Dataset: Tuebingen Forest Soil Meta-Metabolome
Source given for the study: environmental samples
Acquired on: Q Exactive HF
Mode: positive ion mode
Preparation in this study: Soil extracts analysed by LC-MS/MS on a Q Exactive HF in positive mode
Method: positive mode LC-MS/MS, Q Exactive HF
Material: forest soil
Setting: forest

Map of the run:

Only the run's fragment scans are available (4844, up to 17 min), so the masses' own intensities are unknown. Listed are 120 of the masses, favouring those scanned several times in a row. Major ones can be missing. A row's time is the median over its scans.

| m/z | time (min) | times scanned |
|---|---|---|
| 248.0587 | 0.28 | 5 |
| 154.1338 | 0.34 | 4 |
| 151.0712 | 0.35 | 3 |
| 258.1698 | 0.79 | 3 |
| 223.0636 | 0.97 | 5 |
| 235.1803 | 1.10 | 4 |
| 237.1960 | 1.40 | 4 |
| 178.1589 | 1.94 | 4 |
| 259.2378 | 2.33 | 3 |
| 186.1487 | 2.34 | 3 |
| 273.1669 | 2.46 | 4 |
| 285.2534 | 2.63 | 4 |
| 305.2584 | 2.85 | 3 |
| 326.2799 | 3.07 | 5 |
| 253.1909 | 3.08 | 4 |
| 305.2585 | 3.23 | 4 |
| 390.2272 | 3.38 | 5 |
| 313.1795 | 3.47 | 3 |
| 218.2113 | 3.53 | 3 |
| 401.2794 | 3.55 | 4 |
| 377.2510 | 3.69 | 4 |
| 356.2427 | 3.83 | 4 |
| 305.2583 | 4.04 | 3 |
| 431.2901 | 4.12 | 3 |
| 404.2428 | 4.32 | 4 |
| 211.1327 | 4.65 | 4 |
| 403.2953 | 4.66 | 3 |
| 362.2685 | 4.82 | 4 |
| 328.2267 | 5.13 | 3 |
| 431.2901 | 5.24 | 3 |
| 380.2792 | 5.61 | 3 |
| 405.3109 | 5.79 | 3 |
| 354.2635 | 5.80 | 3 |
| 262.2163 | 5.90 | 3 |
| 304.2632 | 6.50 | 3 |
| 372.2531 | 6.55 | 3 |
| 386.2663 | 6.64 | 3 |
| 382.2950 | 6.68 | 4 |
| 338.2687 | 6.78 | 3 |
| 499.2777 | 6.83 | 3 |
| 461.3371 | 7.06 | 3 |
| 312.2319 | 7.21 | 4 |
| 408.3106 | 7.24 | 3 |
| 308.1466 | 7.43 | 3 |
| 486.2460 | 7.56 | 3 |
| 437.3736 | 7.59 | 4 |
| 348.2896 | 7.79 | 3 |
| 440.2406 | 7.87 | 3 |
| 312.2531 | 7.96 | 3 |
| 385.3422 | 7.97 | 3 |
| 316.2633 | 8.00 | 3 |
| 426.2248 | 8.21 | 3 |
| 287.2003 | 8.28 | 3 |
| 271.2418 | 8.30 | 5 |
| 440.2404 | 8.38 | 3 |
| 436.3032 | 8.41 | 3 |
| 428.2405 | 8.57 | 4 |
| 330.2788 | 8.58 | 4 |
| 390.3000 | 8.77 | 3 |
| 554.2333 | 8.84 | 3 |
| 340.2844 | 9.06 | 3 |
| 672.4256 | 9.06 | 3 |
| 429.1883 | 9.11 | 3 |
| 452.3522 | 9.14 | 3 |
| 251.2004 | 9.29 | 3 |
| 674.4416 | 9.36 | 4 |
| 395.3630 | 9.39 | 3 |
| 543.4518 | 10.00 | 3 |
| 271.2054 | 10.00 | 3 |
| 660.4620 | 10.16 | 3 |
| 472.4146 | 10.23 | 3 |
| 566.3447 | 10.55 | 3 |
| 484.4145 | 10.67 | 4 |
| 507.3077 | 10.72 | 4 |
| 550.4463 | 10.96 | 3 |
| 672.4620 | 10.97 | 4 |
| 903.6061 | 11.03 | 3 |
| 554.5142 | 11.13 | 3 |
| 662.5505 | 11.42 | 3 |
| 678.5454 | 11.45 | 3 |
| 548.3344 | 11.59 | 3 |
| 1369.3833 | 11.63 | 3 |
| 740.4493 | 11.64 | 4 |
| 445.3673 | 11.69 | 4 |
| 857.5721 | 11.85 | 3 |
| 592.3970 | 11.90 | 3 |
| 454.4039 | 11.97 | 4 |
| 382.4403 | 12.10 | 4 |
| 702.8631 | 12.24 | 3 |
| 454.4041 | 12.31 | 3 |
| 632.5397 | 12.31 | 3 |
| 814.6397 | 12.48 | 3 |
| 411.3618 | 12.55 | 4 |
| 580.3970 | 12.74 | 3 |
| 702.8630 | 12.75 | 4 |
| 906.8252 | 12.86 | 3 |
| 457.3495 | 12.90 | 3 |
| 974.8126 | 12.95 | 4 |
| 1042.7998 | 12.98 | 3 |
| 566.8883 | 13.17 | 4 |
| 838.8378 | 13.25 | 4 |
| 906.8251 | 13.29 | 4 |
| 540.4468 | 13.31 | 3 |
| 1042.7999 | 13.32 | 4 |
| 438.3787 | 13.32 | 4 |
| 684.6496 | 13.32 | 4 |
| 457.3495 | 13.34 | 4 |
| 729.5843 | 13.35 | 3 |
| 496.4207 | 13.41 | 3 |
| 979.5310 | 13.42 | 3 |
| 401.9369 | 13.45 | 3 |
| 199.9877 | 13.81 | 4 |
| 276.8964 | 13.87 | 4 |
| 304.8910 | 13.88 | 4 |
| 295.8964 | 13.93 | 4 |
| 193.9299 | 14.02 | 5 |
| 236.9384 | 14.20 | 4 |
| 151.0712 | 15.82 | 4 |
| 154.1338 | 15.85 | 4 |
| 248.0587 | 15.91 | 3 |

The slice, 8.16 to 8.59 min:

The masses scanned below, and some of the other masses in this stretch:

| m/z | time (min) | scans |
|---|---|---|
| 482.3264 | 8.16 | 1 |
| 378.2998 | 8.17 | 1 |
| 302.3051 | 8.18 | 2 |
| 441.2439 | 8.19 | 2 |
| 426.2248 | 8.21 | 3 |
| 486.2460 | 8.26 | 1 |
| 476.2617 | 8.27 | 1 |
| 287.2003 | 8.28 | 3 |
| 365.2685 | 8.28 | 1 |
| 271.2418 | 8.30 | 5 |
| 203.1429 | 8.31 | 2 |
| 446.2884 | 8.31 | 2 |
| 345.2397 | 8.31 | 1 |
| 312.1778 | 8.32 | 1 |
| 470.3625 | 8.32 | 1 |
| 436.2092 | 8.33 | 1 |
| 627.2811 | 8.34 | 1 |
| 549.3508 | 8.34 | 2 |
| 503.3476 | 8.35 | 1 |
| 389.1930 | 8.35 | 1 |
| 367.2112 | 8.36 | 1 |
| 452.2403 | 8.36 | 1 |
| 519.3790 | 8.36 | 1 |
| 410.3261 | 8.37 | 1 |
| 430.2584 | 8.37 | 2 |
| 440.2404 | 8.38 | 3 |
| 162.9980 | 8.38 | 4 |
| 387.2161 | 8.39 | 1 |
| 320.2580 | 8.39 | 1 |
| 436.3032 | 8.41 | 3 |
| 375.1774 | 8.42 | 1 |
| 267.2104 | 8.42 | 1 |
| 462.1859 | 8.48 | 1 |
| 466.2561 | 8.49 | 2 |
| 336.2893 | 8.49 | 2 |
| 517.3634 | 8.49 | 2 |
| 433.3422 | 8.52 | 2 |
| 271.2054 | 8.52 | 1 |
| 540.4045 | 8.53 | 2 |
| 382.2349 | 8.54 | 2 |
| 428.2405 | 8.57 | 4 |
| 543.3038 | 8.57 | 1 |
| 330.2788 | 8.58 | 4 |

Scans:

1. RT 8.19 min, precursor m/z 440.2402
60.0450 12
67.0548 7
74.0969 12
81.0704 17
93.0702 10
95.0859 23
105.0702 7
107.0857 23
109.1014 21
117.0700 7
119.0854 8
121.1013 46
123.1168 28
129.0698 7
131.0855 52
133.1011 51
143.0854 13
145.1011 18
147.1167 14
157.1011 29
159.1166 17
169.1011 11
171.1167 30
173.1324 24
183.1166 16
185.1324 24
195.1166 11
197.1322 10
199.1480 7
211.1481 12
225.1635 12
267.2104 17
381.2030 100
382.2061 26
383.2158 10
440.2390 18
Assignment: Best ion formula, uncertain: C24H35NNaO5+. Another ion of the same compound would help confirm this.
Fragment ions: 60.0450: C2H6NO+; 67.0548: C5H7+; 74.0969: C4H12N+; 81.0704: C6H9+; 93.0702: C7H9+; 95.0859: C7H11+; 105.0702: C8H9+; 107.0857: C8H11+; 109.1014: C8H13+; 117.0700: C9H9+; 119.0854: C9H11+; 129.0698: C10H9+; 143.0854: C11H11+; 157.1011: C12H13+; 169.1011: C13H13+; 171.1167: C13H15+; 183.1166: C14H15+; 185.1324: C14H17+; 195.1166: C15H15+; 197.1322: C15H17+; 199.1480: C15H19+; 211.1481: C16H19+; 225.1635: C17H21+; 267.2104: C20H27+; 381.2030: C22H30NaO4+ loss of C2H5NO; 440.2390: C24H35NNaO5+ precursor

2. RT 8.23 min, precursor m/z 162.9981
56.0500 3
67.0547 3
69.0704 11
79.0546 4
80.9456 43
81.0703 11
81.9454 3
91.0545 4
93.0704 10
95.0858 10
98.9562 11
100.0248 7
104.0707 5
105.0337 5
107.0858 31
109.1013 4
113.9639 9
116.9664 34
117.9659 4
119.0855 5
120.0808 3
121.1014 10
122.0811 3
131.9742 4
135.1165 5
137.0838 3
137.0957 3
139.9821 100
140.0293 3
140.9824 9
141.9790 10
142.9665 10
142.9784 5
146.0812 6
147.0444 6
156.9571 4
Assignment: Likely inorganic or metal-containing ion. This scan alone may not settle the call.

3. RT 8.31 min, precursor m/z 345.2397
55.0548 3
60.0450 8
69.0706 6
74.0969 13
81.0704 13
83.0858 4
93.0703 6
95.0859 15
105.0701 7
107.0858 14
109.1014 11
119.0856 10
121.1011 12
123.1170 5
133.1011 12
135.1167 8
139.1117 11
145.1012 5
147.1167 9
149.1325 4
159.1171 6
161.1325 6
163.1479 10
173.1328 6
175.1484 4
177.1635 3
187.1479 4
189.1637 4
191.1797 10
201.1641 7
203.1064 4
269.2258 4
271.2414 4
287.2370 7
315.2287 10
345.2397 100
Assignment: Likely formula C20H34O3 ([M+Na]+, ion C20H34NaO3+).
Fragment ions: 55.0548: C4H7+; 69.0706: C5H9+; 81.0704: C6H9+; 83.0858: C6H11+; 93.0703: C7H9+; 95.0859: C7H11+; 105.0701: C8H9+; 107.0858: C8H11+; 109.1014: C8H13+; 119.0856: C9H11+; 139.1117: C9H15O+; 149.1325: C11H17+; 161.1325: C12H17+; 163.1479: C12H19+; 175.1484: C13H19+; 177.1635: C13H21+; 187.1479: C14H19+; 189.1637: C14H21+; 191.1797: C14H23+; 201.1641: C15H21+; 269.2258: C20H29+; 271.2414: C20H31+; 287.2370: C20H31O+; 315.2287: C19H32NaO2+ loss of CH2O; 345.2397: C20H34NaO3+ precursor

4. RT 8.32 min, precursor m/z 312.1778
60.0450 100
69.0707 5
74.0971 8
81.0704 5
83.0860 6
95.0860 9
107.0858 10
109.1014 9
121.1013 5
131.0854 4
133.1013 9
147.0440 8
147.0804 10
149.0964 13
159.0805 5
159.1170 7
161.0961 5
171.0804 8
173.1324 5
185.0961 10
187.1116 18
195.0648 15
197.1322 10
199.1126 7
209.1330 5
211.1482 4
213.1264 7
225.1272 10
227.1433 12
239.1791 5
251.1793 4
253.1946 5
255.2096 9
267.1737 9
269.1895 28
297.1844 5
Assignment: Fragments with one fitting formula: 109.1014 C8H13+, 107.0858 C8H11+, 95.0860 C7H11+, 83.0860 C6H11+. Formula: undetermined. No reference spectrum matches.

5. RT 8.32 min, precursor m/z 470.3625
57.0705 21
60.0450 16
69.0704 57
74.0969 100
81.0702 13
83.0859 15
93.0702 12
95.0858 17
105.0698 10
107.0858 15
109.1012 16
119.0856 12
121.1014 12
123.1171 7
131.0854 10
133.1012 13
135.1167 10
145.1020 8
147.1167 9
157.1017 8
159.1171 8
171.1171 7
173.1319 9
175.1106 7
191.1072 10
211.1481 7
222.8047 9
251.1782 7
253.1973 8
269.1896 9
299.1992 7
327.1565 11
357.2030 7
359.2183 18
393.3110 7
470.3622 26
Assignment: Best ion formula, uncertain: C30H48NO3+.
Fragment ions: 57.0705: C4H9+; 60.0450: C2H6NO+; 69.0704: C5H9+; 74.0969: C4H12N+; 81.0702: C6H9+; 83.0859: C6H11+; 93.0702: C7H9+; 95.0858: C7H11+; 105.0698: C8H9+; 107.0858: C8H11+; 109.1012: C8H13+; 119.0856: C9H11+; 157.1017: C12H13+; 171.1171: C13H15+; 191.1072: C12H15O2+; 211.1481: C16H19+; 269.1896: C19H25O+; 470.3622: C30H48NO3+ precursor

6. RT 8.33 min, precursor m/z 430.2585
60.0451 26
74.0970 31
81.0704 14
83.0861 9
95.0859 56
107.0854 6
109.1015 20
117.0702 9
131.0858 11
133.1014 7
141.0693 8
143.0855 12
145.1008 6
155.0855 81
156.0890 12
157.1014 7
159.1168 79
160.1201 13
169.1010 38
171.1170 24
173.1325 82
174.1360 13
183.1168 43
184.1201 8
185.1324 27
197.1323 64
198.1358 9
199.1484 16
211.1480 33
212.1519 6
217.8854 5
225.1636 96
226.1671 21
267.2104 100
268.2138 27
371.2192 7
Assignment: Best ion formula, uncertain: C25H36NO5+.
Fragment ions: 60.0451: C2H6NO+; 74.0970: C4H12N+; 81.0704: C6H9+; 83.0861: C6H11+; 95.0859: C7H11+; 107.0854: C8H11+; 109.1015: C8H13+; 117.0702: C9H9+; 141.0693: C11H9+; 143.0855: C11H11+; 155.0855: C12H11+; 157.1014: C12H13+; 169.1010: C13H13+; 171.1170: C13H15+; 183.1168: C14H15+; 185.1324: C14H17+; 197.1323: C15H17+; 199.1484: C15H19+; 211.1480: C16H19+; 225.1636: C17H21+; 267.2104: C20H27+

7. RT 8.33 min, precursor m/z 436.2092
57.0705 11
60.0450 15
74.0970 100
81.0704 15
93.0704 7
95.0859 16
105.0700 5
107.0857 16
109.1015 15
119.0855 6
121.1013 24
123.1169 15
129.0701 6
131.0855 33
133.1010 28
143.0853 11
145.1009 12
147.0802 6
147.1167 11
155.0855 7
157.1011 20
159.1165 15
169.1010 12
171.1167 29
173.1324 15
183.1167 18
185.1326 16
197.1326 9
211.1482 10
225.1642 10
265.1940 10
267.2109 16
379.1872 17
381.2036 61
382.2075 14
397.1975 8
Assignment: Fragments with one fitting formula: 171.1167 C13H15+, 169.1010 C13H13+, 157.1011 C12H13+, 155.0855 C12H11+, 147.0802 C10H11O+, 143.0853 C11H11+, 129.0701 C10H9+, 119.0855 C9H11+, 109.1015 C8H13+, 107.0857 C8H11+, 105.0700 C8H9+, 95.0859 C7H11+, 93.0704 C7H9+. Formula: undetermined. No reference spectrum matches.

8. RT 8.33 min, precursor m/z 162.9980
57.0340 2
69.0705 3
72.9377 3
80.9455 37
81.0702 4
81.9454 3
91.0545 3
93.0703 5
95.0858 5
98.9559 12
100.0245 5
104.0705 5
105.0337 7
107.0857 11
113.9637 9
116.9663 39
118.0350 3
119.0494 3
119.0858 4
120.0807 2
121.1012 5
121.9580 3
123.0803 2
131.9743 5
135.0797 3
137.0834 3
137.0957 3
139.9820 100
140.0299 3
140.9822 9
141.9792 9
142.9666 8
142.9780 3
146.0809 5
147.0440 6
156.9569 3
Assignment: Likely inorganic or metal-containing ion.

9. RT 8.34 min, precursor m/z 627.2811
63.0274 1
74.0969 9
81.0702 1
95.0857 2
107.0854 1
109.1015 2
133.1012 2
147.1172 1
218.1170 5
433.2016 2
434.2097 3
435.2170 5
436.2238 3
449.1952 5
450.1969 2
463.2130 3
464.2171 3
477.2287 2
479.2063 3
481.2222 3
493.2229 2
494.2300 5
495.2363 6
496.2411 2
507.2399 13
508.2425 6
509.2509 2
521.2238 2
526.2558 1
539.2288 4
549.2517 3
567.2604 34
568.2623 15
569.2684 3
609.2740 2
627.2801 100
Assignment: Likely formula C35H38N4O7 ([M+H]+, ion C35H39N4O7+). Class: Tetrapyrroles and derivatives.
Fragment ions: 74.0969: C4H12N+; 81.0702: C6H9+; 95.0857: C7H11+; 107.0854: C8H11+; 109.1015: C8H13+; 218.1170: C13H16NO2+; 436.2238: C25H30N3O4+; 449.1952: C27H29O6+; 464.2171: C26H30N3O5+; 479.2063: C28H31O7+; 495.2363: C27H33N3O6+•; 507.2399: C31H31N4O3+; 539.2288: C31H31N4O5+ loss of C4H8O2; 567.2604: C33H35N4O5+ loss of C2H4O2; 627.2801: C35H39N4O7+ precursor
Possible structures for C35H38N4O7 [M+H]+ (probability): 42% CCC1c2cc3[nH]c4c(c3C)C(=O)C(O)(C(=O)OC)c4c3nc(cc4[nH]c(cc(n2)C1C)c(C(C)=O)c4C)C(C)C3CCC(=O)O; 58% not listed

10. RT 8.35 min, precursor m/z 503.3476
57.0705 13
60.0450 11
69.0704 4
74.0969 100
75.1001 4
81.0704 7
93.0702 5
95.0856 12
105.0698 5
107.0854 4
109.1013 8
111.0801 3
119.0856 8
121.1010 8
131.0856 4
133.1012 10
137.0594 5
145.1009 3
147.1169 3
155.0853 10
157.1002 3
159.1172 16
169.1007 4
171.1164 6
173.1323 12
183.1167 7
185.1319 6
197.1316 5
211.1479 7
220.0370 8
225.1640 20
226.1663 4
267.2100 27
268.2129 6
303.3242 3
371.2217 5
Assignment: Fragments with one fitting formula: 155.0853 C12H11+, 119.0856 C9H11+, 109.1013 C8H13+, 105.0698 C8H9+, 95.0856 C7H11+, 93.0702 C7H9+. Formula: undetermined. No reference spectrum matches.

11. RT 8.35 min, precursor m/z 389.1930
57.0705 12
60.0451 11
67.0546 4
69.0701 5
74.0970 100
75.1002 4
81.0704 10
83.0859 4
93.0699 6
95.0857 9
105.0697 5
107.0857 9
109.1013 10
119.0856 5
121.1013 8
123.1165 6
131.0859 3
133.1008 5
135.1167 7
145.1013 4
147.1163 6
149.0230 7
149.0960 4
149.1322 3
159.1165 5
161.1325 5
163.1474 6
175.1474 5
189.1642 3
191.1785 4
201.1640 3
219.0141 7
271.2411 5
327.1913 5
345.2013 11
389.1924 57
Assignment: Likely formula C20H30O6 ([M+Na]+, ion C20H30NaO6+). Much of the strong signal is not assigned to this ion.

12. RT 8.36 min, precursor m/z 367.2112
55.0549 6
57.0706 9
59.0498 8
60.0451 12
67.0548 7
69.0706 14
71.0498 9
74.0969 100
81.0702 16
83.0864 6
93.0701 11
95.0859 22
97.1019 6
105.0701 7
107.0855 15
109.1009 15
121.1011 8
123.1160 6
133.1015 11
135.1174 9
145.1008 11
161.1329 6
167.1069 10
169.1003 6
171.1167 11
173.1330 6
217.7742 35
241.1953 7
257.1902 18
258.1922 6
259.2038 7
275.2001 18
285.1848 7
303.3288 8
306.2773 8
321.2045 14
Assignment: Elutes with scan 11, and together they fit one molecule, C20H30O6, as [M+Na]+ there and [M+H]+ here. That would make the ion C20H31O6+.
Fragment ions: 55.0549: C4H7+; 57.0706: C4H9+; 59.0498: C3H7O+; 67.0548: C5H7+; 69.0706: C5H9+; 71.0498: C4H7O+; 81.0702: C6H9+; 83.0864: C6H11+; 93.0701: C7H9+; 95.0859: C7H11+; 97.1019: C7H13+; 105.0701: C8H9+; 107.0855: C8H11+; 109.1009: C8H13+; 161.1329: C12H17+; 167.1069: C10H15O2+; 169.1003: C13H13+; 171.1167: C13H15+; 241.1953: C18H25+; 257.1902: C18H25O+; 275.2001: C18H27O2+ loss of C2H4O4; 285.1848: C19H25O2+

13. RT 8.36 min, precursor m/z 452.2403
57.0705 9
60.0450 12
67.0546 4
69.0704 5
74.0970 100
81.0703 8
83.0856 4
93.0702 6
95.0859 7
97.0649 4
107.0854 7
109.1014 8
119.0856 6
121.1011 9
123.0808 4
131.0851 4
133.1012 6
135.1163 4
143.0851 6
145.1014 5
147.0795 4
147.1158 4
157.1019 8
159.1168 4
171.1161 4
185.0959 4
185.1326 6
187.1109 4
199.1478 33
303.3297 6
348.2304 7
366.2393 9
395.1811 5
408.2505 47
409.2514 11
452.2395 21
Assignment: Best ion formula, uncertain: C25H35NNaO5+. Another ion of the same compound would help confirm this.
Fragment ions: 57.0705: C4H9+; 60.0450: C2H6NO+; 69.0704: C5H9+; 74.0970: C4H12N+; 81.0703: C6H9+; 93.0702: C7H9+; 95.0859: C7H11+; 97.0649: C6H9O+; 107.0854: C8H11+; 109.1014: C8H13+; 119.0856: C9H11+; 143.0851: C11H11+; 157.1019: C12H13+; 185.0959: C13H13O+; 185.1326: C14H17+; 187.1109: C13H15O+; 199.1478: C15H19+; 348.2304: C22H31NNaO+; 408.2505: C24H35NNaO3+ loss of CO2; 452.2395: C25H35NNaO5+ precursor

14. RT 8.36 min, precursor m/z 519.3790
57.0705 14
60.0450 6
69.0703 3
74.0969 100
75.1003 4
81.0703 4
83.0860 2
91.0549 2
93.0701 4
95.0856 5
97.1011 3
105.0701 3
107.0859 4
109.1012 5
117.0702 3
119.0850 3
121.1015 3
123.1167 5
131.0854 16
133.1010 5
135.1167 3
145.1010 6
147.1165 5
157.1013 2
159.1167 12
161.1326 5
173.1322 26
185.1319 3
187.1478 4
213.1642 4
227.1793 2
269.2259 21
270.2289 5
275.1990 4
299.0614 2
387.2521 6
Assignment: Likely formula C30H47NO5 ([M+NH4]+, ion C30H51N2O5+).
Fragment ions: 57.0705: C4H9+; 60.0450: C2H6NO+; 74.0969: C4H12N+; 95.0856: C7H11+; 107.0859: C8H11+; 109.1012: C8H13+; 161.1326: C12H17+; 187.1478: C14H19+; 213.1642: C16H21+; 269.2259: C20H29+; 387.2521: C24H35O4+

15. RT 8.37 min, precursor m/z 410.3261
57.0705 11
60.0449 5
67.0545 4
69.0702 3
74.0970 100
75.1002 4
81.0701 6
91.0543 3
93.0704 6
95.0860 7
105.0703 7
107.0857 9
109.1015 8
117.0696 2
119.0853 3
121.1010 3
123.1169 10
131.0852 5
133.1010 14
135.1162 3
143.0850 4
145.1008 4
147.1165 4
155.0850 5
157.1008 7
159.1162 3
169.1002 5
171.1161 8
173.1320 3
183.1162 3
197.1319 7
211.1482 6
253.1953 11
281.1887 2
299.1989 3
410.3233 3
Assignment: Ion formula C24H44NO4+; adduct and structure open.
Fragment ions: 57.0705: C4H9+; 81.0701: C6H9+; 93.0704: C7H9+; 95.0860: C7H11+; 105.0703: C8H9+; 107.0857: C8H11+; 109.1015: C8H13+; 143.0850: C11H11+; 155.0850: C12H11+; 157.1008: C12H13+; 171.1161: C13H15+; 197.1319: C15H17+; 211.1482: C16H19+; 410.3233: C24H44NO4+ precursor

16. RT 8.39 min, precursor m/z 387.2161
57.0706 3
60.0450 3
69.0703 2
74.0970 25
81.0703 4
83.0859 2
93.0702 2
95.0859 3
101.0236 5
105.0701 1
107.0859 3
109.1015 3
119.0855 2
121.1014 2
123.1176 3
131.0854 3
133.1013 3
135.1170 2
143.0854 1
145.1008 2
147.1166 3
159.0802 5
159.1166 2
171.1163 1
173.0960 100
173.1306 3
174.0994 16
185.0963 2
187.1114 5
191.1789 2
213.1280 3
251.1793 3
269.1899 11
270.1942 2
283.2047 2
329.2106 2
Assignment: Likely formula C23H30O5 ([M+H]+, ion C23H31O5+).
Fragment ions: 101.0236: C4H5O3+; 159.0802: C11H11O+; 173.0960: C12H13O+; 187.1114: C13H15O+; 269.1899: C19H25O+
Possible structures for C23H30O5 [M+H]+ (probability): 32% CC(=O)c1ccc2c(c1)CCC1C(C)(COC(=O)CCC(=O)O)CCCC21C; 5% CC1=C2CCC3(C)CCCC3(OC(=O)CCC(=O)O)C2CC2CCC(=O)C=C12; 63% not listed

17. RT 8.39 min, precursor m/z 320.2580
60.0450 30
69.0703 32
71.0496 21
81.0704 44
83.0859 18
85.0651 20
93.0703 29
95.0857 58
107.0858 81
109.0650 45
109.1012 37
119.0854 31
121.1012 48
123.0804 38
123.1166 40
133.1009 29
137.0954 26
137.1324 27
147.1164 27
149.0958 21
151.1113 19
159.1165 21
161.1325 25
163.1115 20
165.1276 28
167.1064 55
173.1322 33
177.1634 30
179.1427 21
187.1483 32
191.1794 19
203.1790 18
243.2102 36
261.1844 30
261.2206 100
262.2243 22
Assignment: Ion formula C20H34NO2+; adduct and structure open.
Fragment ions: 60.0450: C2H6NO+; 69.0703: C5H9+; 71.0496: C4H7O+; 81.0704: C6H9+; 83.0859: C6H11+; 85.0651: C5H9O+; 93.0703: C7H9+; 95.0857: C7H11+; 107.0858: C8H11+; 109.0650: C7H9O+; 109.1012: C8H13+; 119.0854: C9H11+; 123.0804: C8H11O+; 137.0954: C9H13O+; 137.1324: C10H17+; 149.0958: C10H13O+; 151.1113: C10H15O+; 161.1325: C12H17+; 163.1115: C11H15O+; 165.1276: C11H17O+; 167.1064: C10H15O2+; 177.1634: C13H21+; 179.1427: C12H19O+; 187.1483: C14H19+; 191.1794: C14H23+; 203.1790: C15H23+; 243.2102: C18H27+ loss of C2H7NO2; 261.1844: C17H25O2+ loss of C3H9N; 261.2206: C18H29O+ loss of C2H5NO

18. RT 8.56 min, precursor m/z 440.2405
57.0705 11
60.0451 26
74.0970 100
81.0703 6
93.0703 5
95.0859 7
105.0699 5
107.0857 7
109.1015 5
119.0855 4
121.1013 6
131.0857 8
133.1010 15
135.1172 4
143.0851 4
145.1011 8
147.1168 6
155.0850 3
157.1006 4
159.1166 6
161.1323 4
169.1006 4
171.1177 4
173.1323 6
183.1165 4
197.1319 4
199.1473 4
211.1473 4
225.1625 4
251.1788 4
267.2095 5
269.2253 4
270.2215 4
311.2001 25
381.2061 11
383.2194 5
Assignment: Fragments with one fitting formula: 109.1015 C8H13+, 107.0857 C8H11+, 105.0699 C8H9+, 95.0859 C7H11+, 81.0703 C6H9+. Formula: undetermined. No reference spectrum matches.

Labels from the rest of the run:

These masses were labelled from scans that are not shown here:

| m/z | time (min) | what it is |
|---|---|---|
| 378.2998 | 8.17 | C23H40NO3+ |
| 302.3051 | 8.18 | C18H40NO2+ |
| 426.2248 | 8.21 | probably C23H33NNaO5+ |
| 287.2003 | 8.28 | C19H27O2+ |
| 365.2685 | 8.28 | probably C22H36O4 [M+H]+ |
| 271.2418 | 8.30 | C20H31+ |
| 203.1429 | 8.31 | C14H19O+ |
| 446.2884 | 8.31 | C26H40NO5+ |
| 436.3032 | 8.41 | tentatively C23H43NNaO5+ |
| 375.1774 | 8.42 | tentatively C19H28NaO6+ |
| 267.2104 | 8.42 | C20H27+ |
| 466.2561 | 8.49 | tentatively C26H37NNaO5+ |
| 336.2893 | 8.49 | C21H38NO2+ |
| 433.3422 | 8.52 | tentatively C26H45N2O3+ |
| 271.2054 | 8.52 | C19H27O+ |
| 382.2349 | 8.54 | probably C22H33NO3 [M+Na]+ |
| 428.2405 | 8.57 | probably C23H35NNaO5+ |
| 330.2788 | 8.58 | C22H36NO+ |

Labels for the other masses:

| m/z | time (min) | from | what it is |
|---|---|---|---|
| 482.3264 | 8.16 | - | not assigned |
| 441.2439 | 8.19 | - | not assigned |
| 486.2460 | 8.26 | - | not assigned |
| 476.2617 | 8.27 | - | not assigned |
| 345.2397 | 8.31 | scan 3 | probably C20H34O3 [M+Na]+ |
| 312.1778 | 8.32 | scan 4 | not assigned |
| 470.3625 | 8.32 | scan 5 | tentatively C30H48NO3+ |
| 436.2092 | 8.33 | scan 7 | not assigned |
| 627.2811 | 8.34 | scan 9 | probably C35H38N4O7 [M+H]+ |
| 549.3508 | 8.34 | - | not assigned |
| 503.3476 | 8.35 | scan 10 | not assigned |
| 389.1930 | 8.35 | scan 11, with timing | probably [M+Na]+ of the molecule that gives 367.2112 (C20H30O6) |
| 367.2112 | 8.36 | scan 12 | probably C20H30O6 [M+H]+ |
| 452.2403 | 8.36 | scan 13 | tentatively C25H35NNaO5+ |
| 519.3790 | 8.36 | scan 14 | probably C30H47NO5 [M+NH4]+ |
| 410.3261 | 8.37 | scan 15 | C24H44NO4+ |
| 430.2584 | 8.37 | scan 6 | tentatively C25H36NO5+ |
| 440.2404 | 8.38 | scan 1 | tentatively C24H35NNaO5+ |
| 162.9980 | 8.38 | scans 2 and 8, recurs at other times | probably an inorganic or metal-containing ion (perhaps background, or a peak's tail) |
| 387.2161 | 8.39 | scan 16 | probably C23H30O5 [M+H]+ |
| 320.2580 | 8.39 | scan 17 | C20H34NO2+ |
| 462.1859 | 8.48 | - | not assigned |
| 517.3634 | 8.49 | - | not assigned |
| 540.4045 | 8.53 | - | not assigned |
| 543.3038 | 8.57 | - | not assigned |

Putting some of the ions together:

- At 8.36 min, 2 masses probably come from one molecule, C20H30O6: 367.2112 [M+H]+ and 389.1930 [M+Na]+.